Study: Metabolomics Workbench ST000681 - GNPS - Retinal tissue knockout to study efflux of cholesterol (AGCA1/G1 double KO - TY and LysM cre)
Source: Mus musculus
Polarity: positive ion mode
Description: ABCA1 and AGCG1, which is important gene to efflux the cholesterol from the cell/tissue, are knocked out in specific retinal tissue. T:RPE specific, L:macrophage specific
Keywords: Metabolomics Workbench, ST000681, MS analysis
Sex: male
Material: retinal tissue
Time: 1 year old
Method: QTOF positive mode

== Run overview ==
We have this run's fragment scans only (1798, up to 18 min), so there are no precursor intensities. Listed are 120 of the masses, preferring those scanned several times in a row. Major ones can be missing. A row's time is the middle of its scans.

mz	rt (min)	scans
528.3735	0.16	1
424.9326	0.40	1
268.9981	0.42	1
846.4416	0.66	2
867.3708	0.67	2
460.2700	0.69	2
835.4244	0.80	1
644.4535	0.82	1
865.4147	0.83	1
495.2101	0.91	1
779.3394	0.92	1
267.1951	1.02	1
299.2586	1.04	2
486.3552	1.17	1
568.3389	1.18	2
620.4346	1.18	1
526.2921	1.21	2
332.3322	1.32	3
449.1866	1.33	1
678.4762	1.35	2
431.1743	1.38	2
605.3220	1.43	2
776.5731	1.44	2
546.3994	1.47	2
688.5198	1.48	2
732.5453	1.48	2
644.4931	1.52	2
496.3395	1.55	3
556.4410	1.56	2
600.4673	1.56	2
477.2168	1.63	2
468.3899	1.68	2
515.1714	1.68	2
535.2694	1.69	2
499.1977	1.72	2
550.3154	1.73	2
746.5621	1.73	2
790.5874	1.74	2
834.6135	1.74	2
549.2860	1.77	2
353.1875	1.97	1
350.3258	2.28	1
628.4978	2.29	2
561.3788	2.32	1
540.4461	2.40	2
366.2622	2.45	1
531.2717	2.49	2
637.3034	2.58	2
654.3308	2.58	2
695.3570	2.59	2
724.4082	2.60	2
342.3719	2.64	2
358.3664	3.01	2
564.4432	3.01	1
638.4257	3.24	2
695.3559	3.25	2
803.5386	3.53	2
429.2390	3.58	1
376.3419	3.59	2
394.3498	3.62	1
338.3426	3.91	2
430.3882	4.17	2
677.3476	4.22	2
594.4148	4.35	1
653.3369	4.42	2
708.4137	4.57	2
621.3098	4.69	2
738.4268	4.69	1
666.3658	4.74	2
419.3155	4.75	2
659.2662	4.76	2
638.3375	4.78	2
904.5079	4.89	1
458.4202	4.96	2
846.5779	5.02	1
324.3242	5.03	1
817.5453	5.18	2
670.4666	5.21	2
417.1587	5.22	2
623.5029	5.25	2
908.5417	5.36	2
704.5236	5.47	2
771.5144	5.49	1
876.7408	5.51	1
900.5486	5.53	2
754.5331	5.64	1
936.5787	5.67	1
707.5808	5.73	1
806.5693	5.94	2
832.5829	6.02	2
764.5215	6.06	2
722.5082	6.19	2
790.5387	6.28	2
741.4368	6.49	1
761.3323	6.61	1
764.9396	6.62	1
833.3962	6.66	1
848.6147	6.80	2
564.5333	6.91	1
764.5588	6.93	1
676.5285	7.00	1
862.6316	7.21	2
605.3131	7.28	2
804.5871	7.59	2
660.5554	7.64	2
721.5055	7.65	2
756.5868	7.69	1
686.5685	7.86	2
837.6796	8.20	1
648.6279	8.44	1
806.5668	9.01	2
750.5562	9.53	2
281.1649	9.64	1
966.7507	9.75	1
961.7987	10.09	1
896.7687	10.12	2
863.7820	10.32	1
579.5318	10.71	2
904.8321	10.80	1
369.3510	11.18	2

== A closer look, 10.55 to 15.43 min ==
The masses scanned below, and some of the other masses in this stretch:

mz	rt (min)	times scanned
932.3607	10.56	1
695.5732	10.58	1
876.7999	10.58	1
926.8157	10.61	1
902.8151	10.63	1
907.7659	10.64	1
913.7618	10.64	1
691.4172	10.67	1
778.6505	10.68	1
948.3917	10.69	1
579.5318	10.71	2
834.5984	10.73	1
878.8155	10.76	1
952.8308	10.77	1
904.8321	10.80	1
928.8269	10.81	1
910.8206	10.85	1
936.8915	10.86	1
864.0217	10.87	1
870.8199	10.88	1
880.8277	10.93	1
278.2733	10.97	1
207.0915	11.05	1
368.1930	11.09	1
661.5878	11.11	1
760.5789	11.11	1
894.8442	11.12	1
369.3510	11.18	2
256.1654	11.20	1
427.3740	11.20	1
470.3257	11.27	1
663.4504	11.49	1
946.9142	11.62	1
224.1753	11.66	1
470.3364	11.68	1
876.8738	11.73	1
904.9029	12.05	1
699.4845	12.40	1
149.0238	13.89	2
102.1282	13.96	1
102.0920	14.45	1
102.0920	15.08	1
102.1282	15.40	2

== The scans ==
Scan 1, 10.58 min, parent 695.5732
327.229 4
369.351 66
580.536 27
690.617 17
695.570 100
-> Likely the lipid CE 20:4 (C47H76O2, [M+Na]+). (p = 0.78).
Peaks:
- m/z 327.229 C20H32NaO2+
- m/z 695.570 C47H76NaO2+ precursor

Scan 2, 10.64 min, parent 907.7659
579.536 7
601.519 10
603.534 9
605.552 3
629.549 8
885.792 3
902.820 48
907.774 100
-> Best ion formula, uncertain: C57H104NaO6+.

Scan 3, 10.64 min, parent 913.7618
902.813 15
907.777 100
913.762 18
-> Best ion formula, uncertain: C61H101O5+. Some main peaks are unassigned, so the spectrum may be mixed.

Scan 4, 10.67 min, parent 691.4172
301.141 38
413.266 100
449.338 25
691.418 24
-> Best ion formula, uncertain: C40H60NaO8+. (p = 0.62).
Peaks:
- m/z 301.141 C16H22NaO4+
- m/z 449.338 C29H46NaO2+
- m/z 691.418 C40H60NaO8+ precursor

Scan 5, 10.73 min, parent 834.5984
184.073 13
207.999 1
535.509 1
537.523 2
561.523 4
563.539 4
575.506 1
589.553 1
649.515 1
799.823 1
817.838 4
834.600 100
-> Lipid: PC 40:6 (C48H84NO8P, [M+H]+).
Peaks:
- m/z 184.073 C5H15NO4P+
- m/z 535.509 C35H67O3+
- m/z 537.523 C35H69O3+
- m/z 561.523 C37H69O3+
- m/z 563.539 C37H71O3+
- m/z 575.506 C37H67O4+
- m/z 649.515 C36H74O7P+
- m/z 834.600 C48H85NO8P+ precursor

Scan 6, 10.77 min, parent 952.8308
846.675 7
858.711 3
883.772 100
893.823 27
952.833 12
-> Best ion formula, uncertain: C61H110NO6+. (p = 0.84). Likely class: Glycerolipids.
Peaks:
- m/z 883.772 C57H103O6+
- m/z 952.833 C61H110NO6+ precursor

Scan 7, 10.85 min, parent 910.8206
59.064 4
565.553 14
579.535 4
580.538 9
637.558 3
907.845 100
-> Best ion formula, uncertain: C59H108NO5+.

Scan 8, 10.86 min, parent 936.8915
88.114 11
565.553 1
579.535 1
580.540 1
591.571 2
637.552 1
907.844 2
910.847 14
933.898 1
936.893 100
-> Best ion formula, uncertain: C59H118NO6+.

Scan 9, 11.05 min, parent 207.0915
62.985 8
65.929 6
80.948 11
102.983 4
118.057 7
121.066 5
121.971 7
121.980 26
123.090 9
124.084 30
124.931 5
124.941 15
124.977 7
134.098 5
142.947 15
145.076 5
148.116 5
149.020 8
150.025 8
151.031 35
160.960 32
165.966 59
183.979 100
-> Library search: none. Formula: undetermined. Precursor loses C4H8 to 151.031.

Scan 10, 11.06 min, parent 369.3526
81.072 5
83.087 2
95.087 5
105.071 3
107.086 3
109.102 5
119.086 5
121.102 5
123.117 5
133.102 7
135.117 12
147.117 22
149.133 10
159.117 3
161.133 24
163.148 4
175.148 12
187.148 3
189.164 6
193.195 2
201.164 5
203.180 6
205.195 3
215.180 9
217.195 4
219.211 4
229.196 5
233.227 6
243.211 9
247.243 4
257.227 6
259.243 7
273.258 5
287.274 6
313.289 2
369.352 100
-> Composition C27H45+; not identified further. (p = 1.00). Likely class: Steroids and steroid derivatives. May be an in-source fragment.
Peaks:
- m/z 83.087 C6H11+
- m/z 95.087 C7H11+
- m/z 105.071 C8H9+
- m/z 107.086 C8H11+
- m/z 109.102 C8H13+
- m/z 119.086 C9H11+
- m/z 121.102 C9H13+
- m/z 123.117 C9H15+
- m/z 133.102 C10H13+
- m/z 135.117 C10H15+
- m/z 147.117 C11H15+
- m/z 149.133 C11H17+
- m/z 159.117 C12H15+
- m/z 161.133 C12H17+
- m/z 163.148 C12H19+
- m/z 175.148 C13H19+
- m/z 187.148 C14H19+
- m/z 189.164 C14H21+
- m/z 193.195 C14H25+
- m/z 201.164 C15H21+
- m/z 203.180 C15H23+
- m/z 205.195 C15H25+
- m/z 215.180 C16H23+
- m/z 217.195 C16H25+
- m/z 219.211 C16H27+
- m/z 229.196 C17H25+
- m/z 233.227 C17H29+
- m/z 243.211 C18H27+
- m/z 247.243 C18H31+
- m/z 257.227 C19H29+
- m/z 259.243 C19H31+
- m/z 273.258 C20H33+
- m/z 287.274 C21H35+
- m/z 313.289 C23H37+
- m/z 369.352 C27H45+ precursor

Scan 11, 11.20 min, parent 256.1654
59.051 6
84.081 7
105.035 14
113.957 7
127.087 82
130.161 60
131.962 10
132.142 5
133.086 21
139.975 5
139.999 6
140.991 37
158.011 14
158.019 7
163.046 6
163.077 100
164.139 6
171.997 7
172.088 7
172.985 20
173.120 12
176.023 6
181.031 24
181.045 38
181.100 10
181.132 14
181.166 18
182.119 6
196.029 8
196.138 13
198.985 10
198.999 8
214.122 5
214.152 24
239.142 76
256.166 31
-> Best ion formula, uncertain: C12H22N3O3+.

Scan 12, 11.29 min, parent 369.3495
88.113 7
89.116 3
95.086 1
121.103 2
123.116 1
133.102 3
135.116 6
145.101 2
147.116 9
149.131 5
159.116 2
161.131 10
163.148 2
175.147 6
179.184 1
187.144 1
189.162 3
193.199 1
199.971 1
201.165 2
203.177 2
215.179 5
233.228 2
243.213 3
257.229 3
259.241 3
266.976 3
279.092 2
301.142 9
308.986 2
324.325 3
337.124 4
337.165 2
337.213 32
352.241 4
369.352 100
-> Best ion formula, uncertain: C27H45+.

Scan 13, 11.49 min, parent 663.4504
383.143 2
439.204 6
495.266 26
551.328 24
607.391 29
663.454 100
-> Tris(2,4-di-tert-butylphenyl)phosphate, C42H63O4P, [M+H]+, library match (level 2). SMILES CC(C)(C)c1ccc(OP(=O)(Oc2ccc(C(C)(C)C)cc2C(C)(C)C)Oc2ccc(C(C)(C)C)cc2C(C)(C)C)c(C(C)(C)C)c1. Compound class: Organic phosphoric acids and derivatives.
Peaks:
- m/z 383.143 C22H24O4P+
- m/z 439.204 C26H32O4P+
- m/z 495.266 C30H40O4P+
- m/z 551.328 C34H48O4P+
- m/z 607.391 C38H56O4P+
- m/z 663.454 C42H64O4P+ precursor

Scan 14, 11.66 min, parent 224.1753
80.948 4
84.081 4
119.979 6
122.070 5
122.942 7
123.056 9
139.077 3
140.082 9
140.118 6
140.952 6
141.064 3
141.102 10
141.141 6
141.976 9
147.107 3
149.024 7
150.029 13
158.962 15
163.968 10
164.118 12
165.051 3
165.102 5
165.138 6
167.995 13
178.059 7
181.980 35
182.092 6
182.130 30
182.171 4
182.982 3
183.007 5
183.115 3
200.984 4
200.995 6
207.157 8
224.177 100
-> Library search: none. Formula: undetermined. Precursor loses C3H6 to 182.130, C3H9N to 165.102. By mass alone: 84.081 C5H10N+.

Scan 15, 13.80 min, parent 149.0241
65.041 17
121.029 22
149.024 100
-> Best ion formula, uncertain: C8H5O3+. (p = 0.54).
Peaks:
- m/z 121.029 C7H5O2+
- m/z 149.024 C8H5O3+ precursor

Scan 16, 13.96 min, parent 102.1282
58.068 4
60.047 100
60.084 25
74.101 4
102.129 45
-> Best ion formula, uncertain: C6H16N+. Some main peaks are unassigned, so the spectrum may be mixed.

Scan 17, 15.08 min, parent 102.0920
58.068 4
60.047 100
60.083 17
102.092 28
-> Best ion formula, uncertain: C5H12NO+. Some main peaks are unassigned, so the spectrum may be mixed.

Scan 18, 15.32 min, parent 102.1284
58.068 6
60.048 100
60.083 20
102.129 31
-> Best ion formula, uncertain: C6H16N+. Some main peaks are unassigned, so the spectrum may be mixed.

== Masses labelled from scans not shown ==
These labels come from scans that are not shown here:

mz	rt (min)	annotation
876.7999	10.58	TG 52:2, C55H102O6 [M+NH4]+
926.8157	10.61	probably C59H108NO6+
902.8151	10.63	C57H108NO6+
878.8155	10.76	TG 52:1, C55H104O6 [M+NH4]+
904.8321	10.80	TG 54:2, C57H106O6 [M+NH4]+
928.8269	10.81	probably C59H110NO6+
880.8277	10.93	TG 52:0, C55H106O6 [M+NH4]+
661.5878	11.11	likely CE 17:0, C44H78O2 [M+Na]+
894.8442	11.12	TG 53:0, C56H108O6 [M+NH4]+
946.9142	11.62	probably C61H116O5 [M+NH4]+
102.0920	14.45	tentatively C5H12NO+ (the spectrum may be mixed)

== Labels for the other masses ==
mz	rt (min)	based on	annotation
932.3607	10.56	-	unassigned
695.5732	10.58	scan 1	likely CE 20:4, C47H76O2 [M+Na]+
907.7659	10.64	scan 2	tentatively C57H104NaO6+
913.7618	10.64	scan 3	tentatively C61H101O5+ (the spectrum may be mixed)
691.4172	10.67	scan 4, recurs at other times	tentatively C40H60NaO8+ (perhaps background, or a peak's tail)
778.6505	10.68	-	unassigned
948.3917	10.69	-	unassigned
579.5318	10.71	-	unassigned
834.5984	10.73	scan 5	PC 40:6, C48H84NO8P [M+H]+
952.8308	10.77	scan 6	tentatively C61H110NO6+
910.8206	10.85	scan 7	tentatively C59H108NO5+
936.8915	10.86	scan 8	tentatively C59H118NO6+
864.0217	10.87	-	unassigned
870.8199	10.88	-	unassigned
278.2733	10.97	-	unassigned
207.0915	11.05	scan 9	unassigned
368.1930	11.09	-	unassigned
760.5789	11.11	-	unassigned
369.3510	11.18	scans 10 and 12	C27H45+
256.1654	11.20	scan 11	tentatively C12H22N3O3+
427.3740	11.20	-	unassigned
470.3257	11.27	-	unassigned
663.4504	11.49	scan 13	putatively Tris(2,4-di-tert-butylphenyl)phosphate, C42H63O4P [M+H]+, usually a lab contaminant
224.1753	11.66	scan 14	unassigned
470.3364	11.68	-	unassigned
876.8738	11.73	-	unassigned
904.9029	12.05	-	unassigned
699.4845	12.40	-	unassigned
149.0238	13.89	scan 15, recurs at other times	tentatively C8H5O3+ (perhaps background, or a peak's tail)
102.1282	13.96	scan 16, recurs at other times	tentatively C6H16N+ (the spectrum may be mixed) (perhaps background, or a peak's tail)
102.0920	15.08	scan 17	tentatively C5H12NO+ (the spectrum may be mixed)
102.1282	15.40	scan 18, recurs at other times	tentatively C6H16N+ (the spectrum may be mixed) (perhaps background, or a peak's tail)